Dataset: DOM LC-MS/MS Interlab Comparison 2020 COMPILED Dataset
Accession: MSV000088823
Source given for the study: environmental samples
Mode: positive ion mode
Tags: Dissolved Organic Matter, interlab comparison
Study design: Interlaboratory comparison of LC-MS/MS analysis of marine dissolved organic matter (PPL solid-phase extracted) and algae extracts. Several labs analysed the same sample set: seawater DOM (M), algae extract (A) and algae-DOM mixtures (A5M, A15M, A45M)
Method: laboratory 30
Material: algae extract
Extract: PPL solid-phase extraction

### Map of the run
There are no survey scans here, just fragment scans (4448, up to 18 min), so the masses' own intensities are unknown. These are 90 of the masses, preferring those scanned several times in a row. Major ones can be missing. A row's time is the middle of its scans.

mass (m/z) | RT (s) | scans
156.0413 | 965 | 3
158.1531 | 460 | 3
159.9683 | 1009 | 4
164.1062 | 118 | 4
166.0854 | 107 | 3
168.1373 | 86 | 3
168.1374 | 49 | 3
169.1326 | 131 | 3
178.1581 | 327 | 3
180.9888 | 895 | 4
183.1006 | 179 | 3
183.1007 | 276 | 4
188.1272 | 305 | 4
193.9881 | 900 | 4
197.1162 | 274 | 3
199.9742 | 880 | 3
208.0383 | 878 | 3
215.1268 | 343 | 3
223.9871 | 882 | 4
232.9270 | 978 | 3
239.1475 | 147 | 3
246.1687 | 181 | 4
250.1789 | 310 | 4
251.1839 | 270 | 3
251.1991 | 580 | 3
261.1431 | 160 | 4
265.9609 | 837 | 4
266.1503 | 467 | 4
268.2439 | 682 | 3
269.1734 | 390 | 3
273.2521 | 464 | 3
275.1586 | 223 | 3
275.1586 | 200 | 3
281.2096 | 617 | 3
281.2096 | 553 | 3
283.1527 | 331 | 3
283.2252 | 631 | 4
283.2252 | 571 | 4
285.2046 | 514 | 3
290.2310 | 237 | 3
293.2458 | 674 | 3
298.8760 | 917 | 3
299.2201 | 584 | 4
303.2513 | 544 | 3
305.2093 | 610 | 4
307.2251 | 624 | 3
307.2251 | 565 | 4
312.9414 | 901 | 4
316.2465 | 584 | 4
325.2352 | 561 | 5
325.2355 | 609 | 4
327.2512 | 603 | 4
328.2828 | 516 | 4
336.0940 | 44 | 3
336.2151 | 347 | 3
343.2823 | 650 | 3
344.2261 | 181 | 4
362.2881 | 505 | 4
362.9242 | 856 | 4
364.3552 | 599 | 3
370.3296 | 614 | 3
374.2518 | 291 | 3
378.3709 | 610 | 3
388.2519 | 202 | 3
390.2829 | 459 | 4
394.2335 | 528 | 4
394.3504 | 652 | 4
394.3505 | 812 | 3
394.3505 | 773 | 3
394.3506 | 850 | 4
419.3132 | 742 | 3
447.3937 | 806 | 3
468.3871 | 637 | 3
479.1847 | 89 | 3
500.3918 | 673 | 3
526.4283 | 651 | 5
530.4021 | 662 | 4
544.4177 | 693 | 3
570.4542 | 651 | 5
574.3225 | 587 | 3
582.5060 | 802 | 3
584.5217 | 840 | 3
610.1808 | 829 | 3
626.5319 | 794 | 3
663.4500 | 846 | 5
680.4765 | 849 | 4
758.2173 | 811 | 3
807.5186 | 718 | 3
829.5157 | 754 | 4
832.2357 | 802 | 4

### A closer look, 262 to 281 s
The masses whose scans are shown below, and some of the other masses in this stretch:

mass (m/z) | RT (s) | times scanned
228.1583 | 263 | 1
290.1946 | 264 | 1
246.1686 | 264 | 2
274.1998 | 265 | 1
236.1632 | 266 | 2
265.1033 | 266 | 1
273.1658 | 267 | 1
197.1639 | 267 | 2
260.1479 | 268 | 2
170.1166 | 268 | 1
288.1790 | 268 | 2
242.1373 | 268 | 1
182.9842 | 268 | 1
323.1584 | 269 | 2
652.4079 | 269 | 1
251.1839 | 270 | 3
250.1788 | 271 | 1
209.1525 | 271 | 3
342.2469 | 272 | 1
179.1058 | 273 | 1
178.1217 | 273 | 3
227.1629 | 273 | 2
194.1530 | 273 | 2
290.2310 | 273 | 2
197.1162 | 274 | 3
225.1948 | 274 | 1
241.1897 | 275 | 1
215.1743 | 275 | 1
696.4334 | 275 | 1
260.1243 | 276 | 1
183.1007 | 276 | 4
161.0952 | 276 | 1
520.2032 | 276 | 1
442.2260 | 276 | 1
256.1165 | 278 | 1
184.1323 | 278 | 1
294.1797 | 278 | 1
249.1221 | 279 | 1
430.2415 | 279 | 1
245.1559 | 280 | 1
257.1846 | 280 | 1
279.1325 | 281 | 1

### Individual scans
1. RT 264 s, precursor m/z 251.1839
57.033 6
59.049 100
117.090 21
Tentatively Tetrapropylene glycol, CC(O)COC(C)COC(C)COC(C)CO (C12H26O5, [M+H]+). Estimated probability 0.53. Likely class: Organooxygen compounds.
Possible structures for C12H26O5 [M+H]+ (probability):
- Tetrapropylene glycol, CC(O)COC(C)COC(C)COC(C)CO: 0.53
- CC(O)COCC(C)OC(C)COCC(C)O: 0.07
- 1-[2-[2-(2-hydroxypropoxy)propoxy]propoxy]propan-2-ol, CC(O)COCC(C)OCC(C)OCC(C)O: 0.06
- 3-[3-[3-(3-hydroxypropoxy)propoxy]propoxy]propan-1-ol, OCCCOCCCOCCCOCCCO: 0.04
- other: 0.30
Fragment ions:
- 57.033: C3H5O+
- 59.049: C3H7O+
- 117.090: C6H13O2+

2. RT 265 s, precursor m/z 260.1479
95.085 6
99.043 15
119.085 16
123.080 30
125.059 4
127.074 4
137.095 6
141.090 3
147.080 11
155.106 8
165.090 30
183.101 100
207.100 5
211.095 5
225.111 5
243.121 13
Composition C12H22NO5+; not identified further. Estimated probability 1.00.
Fragment ions:
- 95.085: C7H11+
- 99.043: C5H7O2+
- 119.085: C9H11+
- 123.080: C8H11O+
- 127.074: C7H11O2+
- 137.095: C9H13O+
- 147.080: C10H11O+
- 155.106: C9H15O2+
- 165.090: C10H13O2+
- 183.101: C10H15O3+ (loss of C2H7NO2)
- 207.100: C12H15O3+ (loss of 2 H2O + NH3)
- 211.095: C11H15O4+
- 225.111: C12H17O4+ (loss of H2O + NH3)
- 243.121: C12H19O5+ (loss of NH3)

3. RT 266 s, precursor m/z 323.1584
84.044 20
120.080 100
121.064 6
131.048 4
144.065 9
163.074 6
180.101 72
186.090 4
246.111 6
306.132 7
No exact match. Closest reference: 3-amino-4-((1-methoxy-1-oxo-3-phenylpropan-2-yl)amino)-2-oxobutanoic acid pentanoyl chloride, CCCCC(=O)NC(CNC(Cc1ccccc1)C(=O)OC)C(=O)C(=O)O ([M+H]+ 379.1864), shifted by -56.0262 (-C3H4O). (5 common, 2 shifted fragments) Ion C16H23N2O5+, neutral C16H22N2O5. The link is tentative.
Fragment ions:
- 120.080: C8H10N+
- 121.064: C8H9O+
- 131.048: C9H7O+
- 144.065: C6H10NO3+
- 163.074: C10H11O2+
- 180.101: C10H14NO2+

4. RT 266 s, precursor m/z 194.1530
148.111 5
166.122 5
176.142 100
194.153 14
Composition C12H20NO+; not identified further. Estimated probability 1.00.
Fragment ions:
- 148.111: C10H14N+ (loss of C2H6O)
- 166.122: C10H16NO+ (loss of C2H4)
- 176.142: C12H18N+ (loss of H2O)
- 194.153: C12H20NO+ precursor

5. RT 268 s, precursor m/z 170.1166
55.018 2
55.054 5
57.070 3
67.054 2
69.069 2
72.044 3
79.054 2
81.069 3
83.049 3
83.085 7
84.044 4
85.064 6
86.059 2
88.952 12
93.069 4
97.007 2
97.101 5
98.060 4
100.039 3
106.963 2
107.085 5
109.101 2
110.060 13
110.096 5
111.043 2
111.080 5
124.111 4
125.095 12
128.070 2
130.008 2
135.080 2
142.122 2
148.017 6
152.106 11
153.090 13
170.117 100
Composition C9H16NO2+; not identified further. Estimated probability 1.00.
Fragment ions:
- 55.018: C3H3O+
- 55.054: C4H7+
- 57.070: C4H9+
- 67.054: C5H7+
- 69.069: C5H9+
- 72.044: C3H6NO+ (loss of C6H10O)
- 79.054: C6H7+ (loss of C3H9NO2)
- 81.069: C6H9+ (loss of C3H7NO2)
- 83.049: C5H7O+ (loss of C4H9NO)
- 83.085: C6H11+ (loss of C3H5NO2)
- 84.044: C4H6NO+ (loss of C5H10O)
- 85.064: C5H9O+ (loss of C4H7NO)
- 86.059: C4H8NO+ (loss of C5H8O)
- 93.069: C7H9+ (loss of C2H7NO2)
- 97.101: C7H13+ (loss of C2H3NO2)
- 98.060: C5H8NO+ (loss of C4H8O)
- 100.039: C4H6NO2+ (loss of C5H10)
- 107.085: C8H11+ (loss of CH5NO2)
- 109.101: C8H13+ (loss of CH3NO2)
- 110.060: C6H8NO+ (loss of C3H8O)
- 110.096: C7H12N+ (loss of C2H4O2)
- 111.043: C6H7O2+ (loss of C3H9N)
- 111.080: C7H11O+ (loss of C2H5NO)
- 124.111: C8H14N+ (loss of CH2O2)
- 125.095: C8H13O+ (loss of CH3NO)
- 128.070: C6H10NO2+ (loss of C3H6)
- 135.080: C9H11O+ (loss of H2O + NH3)
- 142.122: C8H16NO+ (loss of CO)
- 152.106: C9H14NO+ (loss of H2O)
- 153.090: C9H13O2+ (loss of NH3)
- 170.117: C9H16NO2+ precursor

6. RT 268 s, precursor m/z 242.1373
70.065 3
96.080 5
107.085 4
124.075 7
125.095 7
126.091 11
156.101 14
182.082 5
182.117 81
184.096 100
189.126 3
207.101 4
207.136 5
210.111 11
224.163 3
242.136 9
Ion C12H20NO4+, likely [M+H]+ of C12H19NO4; structure open. Estimated probability 0.85.
Fragment ions:
- 96.080: C6H10N+
- 107.085: C8H11+
- 124.075: C7H10NO+
- 125.095: C8H13O+
- 126.091: C7H12NO+
- 156.101: C8H14NO2+ (loss of C4H6O2)
- 182.117: C10H16NO2+ (loss of C2H4O2)
- 184.096: C9H14NO3+ (loss of C3H6O)
- 210.111: C11H16NO3+ (loss of CH4O)
- 242.136: C12H20NO4+ precursor

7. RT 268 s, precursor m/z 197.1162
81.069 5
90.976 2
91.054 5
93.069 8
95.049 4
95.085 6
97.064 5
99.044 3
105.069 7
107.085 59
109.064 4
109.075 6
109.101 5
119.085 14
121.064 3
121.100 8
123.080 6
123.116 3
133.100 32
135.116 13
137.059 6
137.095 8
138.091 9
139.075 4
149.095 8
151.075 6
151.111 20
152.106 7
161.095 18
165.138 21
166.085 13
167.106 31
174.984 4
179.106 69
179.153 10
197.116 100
Ion C11H17O3+, likely [M+H]+ of C11H16O3; structure open. Estimated probability 0.96.
Fragment ions:
- 81.069: C6H9+
- 91.054: C7H7+
- 93.069: C7H9+
- 95.049: C6H7O+
- 95.085: C7H11+
- 97.064: C6H9O+
- 99.044: C5H7O2+ (loss of C6H10O)
- 105.069: C8H9+ (loss of C3H8O3)
- 107.085: C8H11+ (loss of C3H6O3)
- 109.064: C7H9O+ (loss of C4H8O2)
- 109.101: C8H13+ (loss of C3H4O3)
- 119.085: C9H11+ (loss of C2H6O3)
- 121.064: C8H9O+ (loss of C3H8O2)
- 121.100: C9H13+ (loss of C2H4O3)
- 123.080: C8H11O+ (loss of C3H6O2)
- 123.116: C9H15+ (loss of C2H2O3)
- 133.100: C10H13+ (loss of CH2O2 + H2O)
- 135.116: C10H15+ (loss of CH2O3)
- 137.059: C8H9O2+ (loss of C3H8O)
- 137.095: C9H13O+ (loss of C2H4O2)
- 139.075: C8H11O2+ (loss of C3H6O)
- 149.095: C10H13O+ (loss of CH4O2)
- 151.075: C9H11O2+ (loss of C2H6O)
- 151.111: C10H15O+ (loss of CH2O2)
- 161.095: C11H13O+ (loss of 2 H2O)
- 167.106: C10H15O2+ (loss of CH2O)
- 179.106: C11H15O2+ (loss of H2O)
- 197.116: C11H17O3+ precursor

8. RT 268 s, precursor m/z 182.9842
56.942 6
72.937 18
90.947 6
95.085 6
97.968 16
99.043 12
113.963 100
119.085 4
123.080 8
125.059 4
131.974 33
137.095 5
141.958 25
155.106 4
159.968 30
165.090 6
Likely iron adduct ion: FeC5H7N2O2+. Estimated probability 0.93.

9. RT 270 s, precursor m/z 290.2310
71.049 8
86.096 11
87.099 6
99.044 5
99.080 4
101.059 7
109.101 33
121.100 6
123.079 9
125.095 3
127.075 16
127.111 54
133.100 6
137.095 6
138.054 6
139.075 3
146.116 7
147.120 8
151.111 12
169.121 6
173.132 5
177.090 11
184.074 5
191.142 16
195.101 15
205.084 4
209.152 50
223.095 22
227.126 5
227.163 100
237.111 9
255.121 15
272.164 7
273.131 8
Best ion formula, uncertain: C15H32NO4+. Estimated probability 0.85.
Fragment ions:
- 71.049: C4H7O+
- 99.044: C5H7O2+
- 99.080: C6H11O+
- 101.059: C5H9O2+
- 109.101: C8H13+
- 121.100: C9H13+
- 123.079: C8H11O+
- 127.075: C7H11O2+
- 127.111: C8H15O+
- 133.100: C10H13+
- 137.095: C9H13O+
- 151.111: C10H15O+
- 173.132: C13H17+
- 191.142: C13H19O+
- 209.152: C13H21O2+
- 227.163: C13H23O3+

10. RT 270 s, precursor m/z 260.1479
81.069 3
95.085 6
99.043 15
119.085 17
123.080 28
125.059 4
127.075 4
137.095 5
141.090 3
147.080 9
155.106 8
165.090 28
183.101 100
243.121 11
Composition C12H22NO5+; not identified further. Estimated probability 1.00.
Fragment ions:
- 95.085: C7H11+
- 99.043: C5H7O2+
- 119.085: C9H11+
- 123.080: C8H11O+
- 137.095: C9H13O+
- 147.080: C10H11O+
- 155.106: C9H15O2+
- 165.090: C10H13O2+
- 183.101: C10H15O3+ (loss of C2H7NO2)
- 243.121: C12H19O5+ (loss of NH3)

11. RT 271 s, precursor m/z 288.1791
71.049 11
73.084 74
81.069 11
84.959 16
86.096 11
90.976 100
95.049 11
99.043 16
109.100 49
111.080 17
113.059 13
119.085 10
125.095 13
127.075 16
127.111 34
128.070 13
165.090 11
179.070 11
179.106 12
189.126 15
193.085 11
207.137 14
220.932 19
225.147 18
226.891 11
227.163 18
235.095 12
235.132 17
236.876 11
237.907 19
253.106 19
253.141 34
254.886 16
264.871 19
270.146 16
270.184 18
Composition C14H26NO5+; not identified further. This scan alone may not settle the call.

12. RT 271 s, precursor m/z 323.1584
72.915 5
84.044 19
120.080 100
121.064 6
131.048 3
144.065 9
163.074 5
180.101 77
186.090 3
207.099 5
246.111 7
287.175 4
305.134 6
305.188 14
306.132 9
Composition C16H23N2O5+; not identified further. Estimated probability 1.00. Likely class: Carboxylic acids and derivatives.
Fragment ions:
- 84.044: C4H6NO+
- 120.080: C8H10N+
- 121.064: C8H9O+
- 144.065: C6H10NO3+
- 163.074: C10H11O2+
- 180.101: C10H14NO2+
- 246.111: C14H16NO3+ (loss of C2H7NO2)
- 306.132: C16H20NO5+ (loss of NH3)

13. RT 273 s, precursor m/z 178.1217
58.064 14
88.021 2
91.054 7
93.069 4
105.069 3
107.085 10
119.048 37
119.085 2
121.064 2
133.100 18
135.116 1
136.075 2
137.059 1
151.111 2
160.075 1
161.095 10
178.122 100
Composition C11H16NO+; not identified further. Estimated probability 1.00.
Possible structures for C11H16NO [M]+ (probability):
- (3-formylphenyl)methyl-trimethylazanium, C[N+](C)(C)Cc1cccc(C=O)c1: 0.08
- (2-formylphenyl)methyl-trimethylazanium, C[N+](C)(C)Cc1ccccc1C=O: 0.05
- other: 0.87
Fragment ions:
- 58.064: C3H8N+
- 91.054: C7H7+ (loss of C4H9NO)
- 93.069: C7H9+ (loss of C4H7NO)
- 105.069: C8H9+ (loss of C3H7NO)
- 107.085: C8H11+ (loss of C3H5NO)
- 119.048: C8H7O+ (loss of C3H9N)
- 119.085: C9H11+ (loss of C2H5NO)
- 121.064: C8H9O+ (loss of C3H7N)
- 133.100: C10H13+ (loss of CH3NO)
- 136.075: C8H10NO+ (loss of C3H6)
- 151.111: C10H15O+ (loss of HCN)
- 161.095: C11H13O+ (loss of NH3)
- 178.122: C11H16NO+ precursor

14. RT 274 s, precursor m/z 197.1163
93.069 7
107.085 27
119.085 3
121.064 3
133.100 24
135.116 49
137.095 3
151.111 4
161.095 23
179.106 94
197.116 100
C11H16O3, seen as [M+H]+. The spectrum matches Loliolide, C1(=O)C=C2C(C)(C)CC(O)CC2(C)O1 (MSI level 2). (Benzofurans).
Fragment ions:
- 93.069: C7H9+
- 107.085: C8H11+ (loss of C3H6O3)
- 119.085: C9H11+ (loss of C2H6O3)
- 121.064: C8H9O+ (loss of C3H8O2)
- 133.100: C10H13+ (loss of CH2O2 + H2O)
- 135.116: C10H15+ (loss of CH2O3)
- 137.095: C9H13O+ (loss of C2H4O2)
- 151.111: C10H15O+ (loss of CH2O2)
- 161.095: C11H13O+ (loss of 2 H2O)
- 179.106: C11H15O2+ (loss of H2O)
- 197.116: C11H17O3+ precursor

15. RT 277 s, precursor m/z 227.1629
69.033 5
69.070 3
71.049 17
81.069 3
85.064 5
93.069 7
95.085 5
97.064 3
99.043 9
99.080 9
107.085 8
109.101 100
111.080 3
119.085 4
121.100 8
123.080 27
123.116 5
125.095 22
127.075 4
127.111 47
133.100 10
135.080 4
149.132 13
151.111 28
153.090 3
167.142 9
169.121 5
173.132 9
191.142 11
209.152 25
Composition C13H23O3+; not identified further. Estimated probability 1.00.
Fragment ions:
- 69.033: C4H5O+
- 71.049: C4H7O+
- 85.064: C5H9O+
- 93.069: C7H9+
- 95.085: C7H11+
- 99.043: C5H7O2+
- 99.080: C6H11O+
- 107.085: C8H11+
- 109.101: C8H13+
- 121.100: C9H13+
- 123.080: C8H11O+
- 123.116: C9H15+
- 125.095: C8H13O+
- 127.075: C7H11O2+
- 127.111: C8H15O+
- 133.100: C10H13+
- 149.132: C11H17+ (loss of C2H6O3)
- 151.111: C10H15O+ (loss of C3H8O2)
- 167.142: C11H19O+ (loss of C2H4O2)
- 169.121: C10H17O2+ (loss of C3H6O)
- 173.132: C13H17+ (loss of 3 H2O)
- 191.142: C13H19O+ (loss of 2 H2O)
- 209.152: C13H21O2+ (loss of H2O)

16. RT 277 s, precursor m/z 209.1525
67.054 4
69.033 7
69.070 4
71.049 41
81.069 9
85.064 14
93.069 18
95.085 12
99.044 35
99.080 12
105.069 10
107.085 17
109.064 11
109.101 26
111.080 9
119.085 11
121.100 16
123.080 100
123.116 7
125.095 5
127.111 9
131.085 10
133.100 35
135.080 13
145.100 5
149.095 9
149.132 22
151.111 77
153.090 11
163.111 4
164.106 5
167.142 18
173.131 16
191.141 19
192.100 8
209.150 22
Composition C13H21O2+; not identified further. Estimated probability 1.00.
Fragment ions:
- 67.054: C5H7+
- 69.033: C4H5O+
- 69.070: C5H9+
- 71.049: C4H7O+
- 81.069: C6H9+
- 85.064: C5H9O+
- 93.069: C7H9+
- 95.085: C7H11+
- 99.044: C5H7O2+
- 99.080: C6H11O+
- 105.069: C8H9+
- 107.085: C8H11+
- 109.064: C7H9O+
- 109.101: C8H13+
- 111.080: C7H11O+ (loss of C6H10O)
- 119.085: C9H11+ (loss of C4H10O2)
- 121.100: C9H13+ (loss of C4H8O2)
- 123.080: C8H11O+ (loss of C5H10O)
- 123.116: C9H15+ (loss of C4H6O2)
- 125.095: C8H13O+ (loss of C5H8O)
- 127.111: C8H15O+ (loss of C5H6O)
- 131.085: C10H11+
- 133.100: C10H13+ (loss of C3H8O2)
- 135.080: C9H11O+ (loss of C4H10O)
- 145.100: C11H13+
- 149.095: C10H13O+ (loss of C3H8O)
- 149.132: C11H17+ (loss of C2H4O2)
- 151.111: C10H15O+ (loss of C3H6O)
- 153.090: C9H13O2+ (loss of C4H8)
- 163.111: C11H15O+ (loss of C2H6O)
- 167.142: C11H19O+ (loss of C2H2O)
- 173.131: C13H17+ (loss of 2 H2O)
- 191.141: C13H19O+ (loss of H2O)
- 209.150: C13H21O2+ precursor

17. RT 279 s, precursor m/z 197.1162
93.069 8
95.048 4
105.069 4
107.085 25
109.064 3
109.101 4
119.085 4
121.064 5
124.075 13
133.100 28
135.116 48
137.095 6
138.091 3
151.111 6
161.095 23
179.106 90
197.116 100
Level 2: Loliolide | C11H16O3 | [M+H]+ | CC1(C)CC(O)CC2(C)OC(=O)C=C12. Compound class: Organoheterocyclic compounds > Benzofurans.
Fragment ions:
- 93.069: C7H9+
- 95.048: C6H7O+
- 105.069: C8H9+ (loss of C3H8O3)
- 107.085: C8H11+ (loss of C3H6O3)
- 109.064: C7H9O+ (loss of C4H8O2)
- 109.101: C8H13+ (loss of C3H4O3)
- 119.085: C9H11+ (loss of C2H6O3)
- 121.064: C8H9O+ (loss of C3H8O2)
- 133.100: C10H13+ (loss of CH2O2 + H2O)
- 135.116: C10H15+ (loss of CH2O3)
- 137.095: C9H13O+ (loss of C2H4O2)
- 151.111: C10H15O+ (loss of CH2O2)
- 161.095: C11H13O+ (loss of 2 H2O)
- 179.106: C11H15O2+ (loss of H2O)
- 197.116: C11H17O3+ precursor

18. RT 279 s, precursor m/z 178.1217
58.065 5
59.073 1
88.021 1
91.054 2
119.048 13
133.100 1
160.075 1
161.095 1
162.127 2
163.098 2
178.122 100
Composition C11H16NO+; not identified further. Estimated probability 1.00.
Possible structures for C11H16NO [M]+ (probability):
- (3-formylphenyl)methyl-trimethylazanium, C[N+](C)(C)Cc1cccc(C=O)c1: 0.17
- (2-formylphenyl)methyl-trimethylazanium, C[N+](C)(C)Cc1ccccc1C=O: 0.17
- trimethyl(phenacyl)azanium, C[N+](C)(C)CC(=O)c1ccccc1: 0.16
- (4-formylphenyl)methyl-trimethylazanium, C[N+](C)(C)Cc1ccc(C=O)cc1: 0.04
- other: 0.46
Fragment ions:
- 58.065: C3H8N+
- 91.054: C7H7+ (loss of C4H9NO)
- 119.048: C8H7O+ (loss of C3H9N)
- 133.100: C10H13+ (loss of CH3NO)
- 161.095: C11H13O+ (loss of NH3)
- 163.098: C10H13NO+•
- 178.122: C11H16NO+ precursor

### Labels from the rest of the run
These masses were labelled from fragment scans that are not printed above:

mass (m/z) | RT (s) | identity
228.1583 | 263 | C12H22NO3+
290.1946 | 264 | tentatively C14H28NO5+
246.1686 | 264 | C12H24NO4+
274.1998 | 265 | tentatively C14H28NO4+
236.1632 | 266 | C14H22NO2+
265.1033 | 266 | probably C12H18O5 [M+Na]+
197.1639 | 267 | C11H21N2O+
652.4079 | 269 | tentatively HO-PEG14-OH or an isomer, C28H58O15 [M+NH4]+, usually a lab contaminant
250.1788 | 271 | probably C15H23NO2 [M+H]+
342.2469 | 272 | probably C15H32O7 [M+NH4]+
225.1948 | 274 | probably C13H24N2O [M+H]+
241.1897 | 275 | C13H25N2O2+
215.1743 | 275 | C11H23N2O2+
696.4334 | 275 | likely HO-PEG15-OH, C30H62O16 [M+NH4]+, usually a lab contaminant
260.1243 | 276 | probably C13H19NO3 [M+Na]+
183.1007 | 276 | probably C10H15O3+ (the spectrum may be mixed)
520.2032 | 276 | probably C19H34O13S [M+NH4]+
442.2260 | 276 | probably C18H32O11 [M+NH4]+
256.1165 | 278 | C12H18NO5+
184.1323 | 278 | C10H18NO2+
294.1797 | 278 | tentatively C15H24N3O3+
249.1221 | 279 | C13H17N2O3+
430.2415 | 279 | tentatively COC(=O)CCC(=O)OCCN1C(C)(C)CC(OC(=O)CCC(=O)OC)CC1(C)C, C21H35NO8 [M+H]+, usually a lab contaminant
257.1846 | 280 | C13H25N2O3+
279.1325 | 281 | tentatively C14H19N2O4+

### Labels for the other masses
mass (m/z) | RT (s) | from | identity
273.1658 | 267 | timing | probably [M+Na]+ of the molecule that gives 251.1839 (tentatively Tetrapropylene glycol), usually a lab contaminant
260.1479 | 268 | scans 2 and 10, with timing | probably [M+NH4]+ of the molecule that gives 265.1033 (C12H18O5)
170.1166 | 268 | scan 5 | C9H16NO2+
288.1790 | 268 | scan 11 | probably C14H26NO5+
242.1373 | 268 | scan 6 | probably C12H19NO4 [M+H]+
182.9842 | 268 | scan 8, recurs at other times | probably an iron adduct ion (perhaps background, or a peak's tail)
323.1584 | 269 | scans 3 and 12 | probably C16H22N2O5 [M+H]+
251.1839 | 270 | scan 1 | tentatively Tetrapropylene glycol, C12H26O5 [M+H]+, usually a lab contaminant
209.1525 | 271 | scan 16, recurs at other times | C13H21O2+ (perhaps background, or a peak's tail)
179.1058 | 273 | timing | probably [M+H-H2O]+ of the molecule that gives 197.1162 (putatively Loliolide)
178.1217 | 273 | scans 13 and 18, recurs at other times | C11H16NO+ (perhaps background, or a peak's tail)
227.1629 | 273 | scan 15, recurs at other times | C13H23O3+ (perhaps background, or a peak's tail)
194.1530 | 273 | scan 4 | C12H20NO+
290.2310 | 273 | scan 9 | tentatively C15H32NO4+
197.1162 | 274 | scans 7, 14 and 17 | putatively Loliolide, C11H16O3 [M+H]+
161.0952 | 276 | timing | probably [M+H-2H2O]+ of the molecule that gives 197.1162 (putatively Loliolide)
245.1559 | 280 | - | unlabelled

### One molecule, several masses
- At 266 s, 2 masses probably come from one molecule, C12H18O5: 265.1033 [M+Na]+ and 260.1479 [M+NH4]+.
- At 270 s, 2 masses probably come from one molecule, tentatively Tetrapropylene glycol (C12H26O5), usually a lab contaminant: 251.1839 [M+H]+ and 273.1658 [M+Na]+.
- At 274 s, 3 masses probably come from one molecule, putatively Loliolide (C11H16O3): 197.1162 [M+H]+, 179.1058 [M+H-H2O]+ and 161.0952 [M+H-2H2O]+.